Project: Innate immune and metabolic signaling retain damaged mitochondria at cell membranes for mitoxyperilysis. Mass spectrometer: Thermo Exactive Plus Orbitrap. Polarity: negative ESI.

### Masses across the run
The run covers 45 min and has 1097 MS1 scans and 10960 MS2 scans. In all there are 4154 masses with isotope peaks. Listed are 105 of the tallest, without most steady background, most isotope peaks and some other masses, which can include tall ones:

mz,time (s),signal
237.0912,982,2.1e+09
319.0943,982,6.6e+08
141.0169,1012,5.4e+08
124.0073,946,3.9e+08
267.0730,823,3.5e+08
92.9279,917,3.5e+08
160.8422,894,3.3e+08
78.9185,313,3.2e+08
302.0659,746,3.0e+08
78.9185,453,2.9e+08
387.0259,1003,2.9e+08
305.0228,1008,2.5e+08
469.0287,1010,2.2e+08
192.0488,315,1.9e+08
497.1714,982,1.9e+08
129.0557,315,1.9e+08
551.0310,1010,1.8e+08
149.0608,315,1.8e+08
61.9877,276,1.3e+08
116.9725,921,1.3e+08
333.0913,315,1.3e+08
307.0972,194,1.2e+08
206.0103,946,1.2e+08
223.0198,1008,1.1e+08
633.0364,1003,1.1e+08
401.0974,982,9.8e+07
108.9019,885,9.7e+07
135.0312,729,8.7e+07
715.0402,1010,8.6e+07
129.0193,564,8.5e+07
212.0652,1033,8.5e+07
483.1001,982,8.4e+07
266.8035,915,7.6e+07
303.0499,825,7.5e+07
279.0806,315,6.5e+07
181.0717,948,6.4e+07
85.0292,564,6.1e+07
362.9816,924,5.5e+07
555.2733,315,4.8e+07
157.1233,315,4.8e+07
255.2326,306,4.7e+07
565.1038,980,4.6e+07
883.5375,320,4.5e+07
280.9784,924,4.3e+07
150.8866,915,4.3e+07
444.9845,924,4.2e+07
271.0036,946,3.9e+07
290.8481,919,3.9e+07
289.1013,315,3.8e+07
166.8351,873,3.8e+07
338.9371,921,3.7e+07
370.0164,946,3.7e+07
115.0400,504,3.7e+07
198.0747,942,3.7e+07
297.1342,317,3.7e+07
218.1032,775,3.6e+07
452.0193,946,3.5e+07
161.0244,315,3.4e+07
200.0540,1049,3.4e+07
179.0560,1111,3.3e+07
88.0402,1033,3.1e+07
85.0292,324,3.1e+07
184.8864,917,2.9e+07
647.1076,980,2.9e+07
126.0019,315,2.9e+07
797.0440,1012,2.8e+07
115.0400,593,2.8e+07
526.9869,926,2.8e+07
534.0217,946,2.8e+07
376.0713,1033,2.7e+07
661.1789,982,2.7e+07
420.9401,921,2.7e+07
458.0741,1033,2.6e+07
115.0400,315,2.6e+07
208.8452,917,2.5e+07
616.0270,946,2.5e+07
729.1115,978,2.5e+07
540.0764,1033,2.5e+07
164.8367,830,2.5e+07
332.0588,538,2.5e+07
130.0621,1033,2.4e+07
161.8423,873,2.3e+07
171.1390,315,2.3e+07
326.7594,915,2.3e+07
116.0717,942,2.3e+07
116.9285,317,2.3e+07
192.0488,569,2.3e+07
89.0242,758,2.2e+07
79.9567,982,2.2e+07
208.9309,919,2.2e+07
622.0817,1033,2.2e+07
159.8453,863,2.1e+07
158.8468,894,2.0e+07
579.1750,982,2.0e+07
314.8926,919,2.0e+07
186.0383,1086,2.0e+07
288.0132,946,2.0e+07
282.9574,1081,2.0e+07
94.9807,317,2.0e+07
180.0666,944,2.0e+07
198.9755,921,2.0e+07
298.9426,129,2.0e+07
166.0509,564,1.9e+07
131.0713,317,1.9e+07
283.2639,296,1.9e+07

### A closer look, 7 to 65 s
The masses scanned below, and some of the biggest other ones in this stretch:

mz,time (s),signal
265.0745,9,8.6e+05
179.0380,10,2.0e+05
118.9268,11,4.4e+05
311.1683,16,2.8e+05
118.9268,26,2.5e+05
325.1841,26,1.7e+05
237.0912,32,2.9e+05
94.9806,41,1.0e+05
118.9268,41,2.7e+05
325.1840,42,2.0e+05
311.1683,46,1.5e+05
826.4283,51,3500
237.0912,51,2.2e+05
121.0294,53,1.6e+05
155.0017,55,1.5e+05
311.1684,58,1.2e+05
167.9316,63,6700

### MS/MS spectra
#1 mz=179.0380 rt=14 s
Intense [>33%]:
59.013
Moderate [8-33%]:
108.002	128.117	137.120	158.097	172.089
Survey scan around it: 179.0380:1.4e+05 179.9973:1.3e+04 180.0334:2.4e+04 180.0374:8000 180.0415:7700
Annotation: Fragments with one fitting formula: 59.013 C2H3O2-.

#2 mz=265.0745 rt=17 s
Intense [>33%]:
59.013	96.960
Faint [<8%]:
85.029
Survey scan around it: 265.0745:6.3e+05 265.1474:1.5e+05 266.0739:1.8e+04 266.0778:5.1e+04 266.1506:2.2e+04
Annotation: C10H17O6S-; most likely C10H18O6S as [M-H]-. No structure assigned. This scan alone may not settle the call.
Peak assignments: 59.013 C2H3O2- | 85.029 C4H5O2- | 96.960 HO4S-

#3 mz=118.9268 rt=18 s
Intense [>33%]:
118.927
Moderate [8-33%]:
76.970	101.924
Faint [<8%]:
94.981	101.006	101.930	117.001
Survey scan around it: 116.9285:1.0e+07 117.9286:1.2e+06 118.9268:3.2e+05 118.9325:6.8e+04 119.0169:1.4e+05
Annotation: Likely inorganic or metal-containing ion.

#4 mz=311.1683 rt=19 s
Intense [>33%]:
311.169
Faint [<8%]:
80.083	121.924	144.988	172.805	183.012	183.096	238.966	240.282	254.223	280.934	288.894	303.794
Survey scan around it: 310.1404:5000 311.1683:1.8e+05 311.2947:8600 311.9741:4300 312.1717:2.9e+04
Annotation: Ion formula probably C17H27O3S-. This scan alone may not settle the call.

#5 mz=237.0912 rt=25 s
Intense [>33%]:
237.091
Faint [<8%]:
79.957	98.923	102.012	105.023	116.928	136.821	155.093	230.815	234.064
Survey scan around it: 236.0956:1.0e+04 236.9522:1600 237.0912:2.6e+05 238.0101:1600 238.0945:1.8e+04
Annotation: C8H17N2O4S-; most likely C8H18N2O4S as [M-H]-. No structure assigned.

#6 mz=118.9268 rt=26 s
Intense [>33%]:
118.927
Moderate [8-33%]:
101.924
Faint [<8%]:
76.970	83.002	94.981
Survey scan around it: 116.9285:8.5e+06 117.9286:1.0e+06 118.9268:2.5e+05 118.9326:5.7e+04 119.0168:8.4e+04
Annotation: Likely inorganic or metal-containing ion.

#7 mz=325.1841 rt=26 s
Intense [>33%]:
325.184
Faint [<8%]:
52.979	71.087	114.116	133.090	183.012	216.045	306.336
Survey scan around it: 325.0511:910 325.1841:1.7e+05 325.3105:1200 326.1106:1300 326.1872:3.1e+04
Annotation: C18H29O3S-; most likely C18H30O3S as [M-H]-. No structure assigned. Likely class: Benzene and substituted derivatives.
Peak assignments: 71.087 C5H11- | 183.012 C8H7O3S- | 325.184 precursor

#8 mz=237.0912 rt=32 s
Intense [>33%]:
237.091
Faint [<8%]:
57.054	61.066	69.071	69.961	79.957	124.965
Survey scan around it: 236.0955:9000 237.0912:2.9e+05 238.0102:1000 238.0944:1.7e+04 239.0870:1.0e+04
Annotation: Tentatively 4-(2-Hydroxyethyl)-1-piperazineethanesulfonic acid, O=S(=O)(O)CCN1CCN(CCO)CC1 or a related isomer (C8H18N2O4S, [M-H]-).
Candidates for C8H18N2O4S [M-H]-, with the chance of each: 4-(2-Hydroxyethyl)-1-piperazineethanesulfonic acid, O=S(=O)(O)CCN1CCN(CCO)CC1, p=49% | Valiltramiprosate, CC(C)C(N)C(=O)NCCCS(=O)(=O)O, p=6% | not listed, p=45%
Peak assignments: 61.066 C3H9O- | 69.071 C5H9- | 237.091 precursor

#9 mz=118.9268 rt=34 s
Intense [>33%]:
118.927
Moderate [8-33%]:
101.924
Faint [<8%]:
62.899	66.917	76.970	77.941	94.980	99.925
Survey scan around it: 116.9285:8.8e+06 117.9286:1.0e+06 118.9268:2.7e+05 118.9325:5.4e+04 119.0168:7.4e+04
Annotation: Likely inorganic or metal-containing ion.

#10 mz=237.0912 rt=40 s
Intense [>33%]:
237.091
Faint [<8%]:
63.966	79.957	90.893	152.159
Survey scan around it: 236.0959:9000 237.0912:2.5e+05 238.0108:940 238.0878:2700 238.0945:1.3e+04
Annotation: C8H17N2O4S-; most likely C8H18N2O4S as [M-H]-. No structure assigned.
Candidates for C8H18N2O4S [M-H]-, with the chance of each: 4-(2-Hydroxyethyl)-1-piperazineethanesulfonic acid, O=S(=O)(O)CCN1CCN(CCO)CC1, p=11% | CCNCCCC(=O)NCCS(=O)(=O)O (in silico), p=8% | Valiltramiprosate, CC(C)C(N)C(=O)NCCCS(=O)(=O)O, p=7% | not listed, p=74%

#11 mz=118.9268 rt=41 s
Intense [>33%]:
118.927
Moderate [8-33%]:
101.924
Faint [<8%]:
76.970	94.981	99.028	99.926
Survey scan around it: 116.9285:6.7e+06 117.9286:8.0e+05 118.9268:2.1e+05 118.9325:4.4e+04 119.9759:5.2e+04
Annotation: Likely inorganic or metal-containing ion.

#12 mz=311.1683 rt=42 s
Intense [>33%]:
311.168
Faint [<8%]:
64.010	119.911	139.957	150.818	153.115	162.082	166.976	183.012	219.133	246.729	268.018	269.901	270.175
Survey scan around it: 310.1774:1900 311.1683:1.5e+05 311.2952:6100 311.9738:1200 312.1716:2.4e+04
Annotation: Ion formula probably C17H27O3S-. This scan alone may not settle the call.

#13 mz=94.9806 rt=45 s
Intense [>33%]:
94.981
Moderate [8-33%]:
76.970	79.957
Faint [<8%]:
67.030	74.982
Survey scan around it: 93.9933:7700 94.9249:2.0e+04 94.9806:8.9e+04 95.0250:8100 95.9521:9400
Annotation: [M-H]- of CH4O3S; best candidate, uncertain: Methanesulfonic acid, CS(=O)(=O)O.
Candidates for CH4O3S [M-H]-, with the chance of each: Methanesulfonic acid, CS(=O)(=O)O, p=67% | O=[SH](O)=CO, p=3% | not listed, p=30%
Peak assignments: 76.970 CHO2S- | 94.981 precursor

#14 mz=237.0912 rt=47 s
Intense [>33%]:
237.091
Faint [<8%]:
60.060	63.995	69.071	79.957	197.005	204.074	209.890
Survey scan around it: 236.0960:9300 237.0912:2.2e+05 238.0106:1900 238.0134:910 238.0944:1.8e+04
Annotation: C8H17N2O4S-; most likely C8H18N2O4S as [M-H]-. No structure assigned.
Candidates for C8H18N2O4S [M-H]-, with the chance of each: 4-(2-Hydroxyethyl)-1-piperazineethanesulfonic acid, O=S(=O)(O)CCN1CCN(CCO)CC1, p=49% | Valiltramiprosate, CC(C)C(N)C(=O)NCCCS(=O)(=O)O, p=3% | not listed, p=48%
Peak assignments: 63.995 C4O-• | 69.071 C5H9- | 237.091 precursor

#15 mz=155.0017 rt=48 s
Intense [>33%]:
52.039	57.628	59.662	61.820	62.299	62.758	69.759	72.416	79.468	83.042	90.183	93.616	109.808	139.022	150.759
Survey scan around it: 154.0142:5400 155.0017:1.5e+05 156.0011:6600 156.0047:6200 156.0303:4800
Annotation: Ion formula probably C3H7O5S-. This ion alone may not settle the call. Some main peaks are unassigned, so the spectrum may be mixed.

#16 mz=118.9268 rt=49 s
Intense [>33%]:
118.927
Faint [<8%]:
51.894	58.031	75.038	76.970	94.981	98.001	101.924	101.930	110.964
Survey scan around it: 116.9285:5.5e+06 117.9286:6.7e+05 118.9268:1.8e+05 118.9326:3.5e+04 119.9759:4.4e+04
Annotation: Likely inorganic or metal-containing ion.

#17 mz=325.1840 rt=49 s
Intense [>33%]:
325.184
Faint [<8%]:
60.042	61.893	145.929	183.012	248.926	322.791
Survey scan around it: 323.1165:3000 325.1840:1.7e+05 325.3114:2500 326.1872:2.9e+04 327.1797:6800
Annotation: Ion formula probably C18H29O3S-.

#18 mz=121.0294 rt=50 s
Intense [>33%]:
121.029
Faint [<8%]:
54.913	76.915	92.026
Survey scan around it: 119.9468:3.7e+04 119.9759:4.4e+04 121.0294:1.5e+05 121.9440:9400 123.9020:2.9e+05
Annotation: C7H5O2-; most likely C7H6O2 as [M-H]-. No structure assigned.

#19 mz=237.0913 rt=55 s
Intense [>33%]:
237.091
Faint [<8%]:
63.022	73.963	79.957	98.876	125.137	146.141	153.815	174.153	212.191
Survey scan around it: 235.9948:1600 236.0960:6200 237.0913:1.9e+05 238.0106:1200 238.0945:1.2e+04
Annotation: C8H17N2O4S-; most likely C8H18N2O4S as [M-H]-. No structure assigned.

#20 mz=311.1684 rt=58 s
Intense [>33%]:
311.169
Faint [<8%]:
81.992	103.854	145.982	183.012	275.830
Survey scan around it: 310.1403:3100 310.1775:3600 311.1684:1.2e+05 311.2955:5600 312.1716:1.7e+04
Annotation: Likely C11-LAS, CCCCCCC(CCCC)c1ccc(S(=O)(=O)O)cc1 or a close isomer (C17H28O3S, [M-H]-).

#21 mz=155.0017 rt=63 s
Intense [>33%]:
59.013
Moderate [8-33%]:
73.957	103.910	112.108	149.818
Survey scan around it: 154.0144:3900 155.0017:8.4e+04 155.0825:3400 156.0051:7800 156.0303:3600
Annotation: Fragments with one fitting formula: 59.013 C2H3O2-. Ranked ion formulas (unconfirmed): C3H7O5S-, score 0.43.

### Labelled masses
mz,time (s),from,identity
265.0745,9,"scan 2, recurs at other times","probably C10H18O6S [M-H]- (perhaps background, or a peak's tail)"
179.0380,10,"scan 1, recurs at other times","unlabelled (perhaps background, or a peak's tail)"
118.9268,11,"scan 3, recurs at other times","probably an inorganic or metal-containing ion (perhaps background, or a peak's tail)"
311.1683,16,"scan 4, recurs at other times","tentatively C17H27O3S- (perhaps background, or a peak's tail)"
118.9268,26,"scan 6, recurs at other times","probably an inorganic or metal-containing ion (perhaps background, or a peak's tail)"
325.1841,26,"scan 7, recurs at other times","probably C18H30O3S [M-H]- (perhaps background, or a peak's tail)"
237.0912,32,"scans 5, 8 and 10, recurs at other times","tentatively 4-(2-Hydroxyethyl)-1-piperazineethanesulfonic acid or an isomer, C8H18N2O4S [M-H]-, usually a lab contaminant (perhaps background, or a peak's tail)"
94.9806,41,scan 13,"tentatively Methanesulfonic acid, CH4O3S [M-H]-, usually a lab contaminant"
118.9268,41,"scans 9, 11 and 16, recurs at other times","probably an inorganic or metal-containing ion (perhaps background, or a peak's tail)"
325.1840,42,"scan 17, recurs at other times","tentatively C18H29O3S- (perhaps background, or a peak's tail)"
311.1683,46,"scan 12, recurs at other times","tentatively C17H27O3S- (perhaps background, or a peak's tail)"
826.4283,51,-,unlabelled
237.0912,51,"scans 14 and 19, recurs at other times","probably C8H18N2O4S [M-H]- (perhaps background, or a peak's tail)"
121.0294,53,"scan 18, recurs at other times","probably C7H6O2 [M-H]- (perhaps background, or a peak's tail)"
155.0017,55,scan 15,tentatively C3H7O5S- (the spectrum may be mixed)
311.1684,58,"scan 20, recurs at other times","likely C11-LAS or an isomer, C17H28O3S [M-H]-, usually a lab contaminant (perhaps background, or a peak's tail)"
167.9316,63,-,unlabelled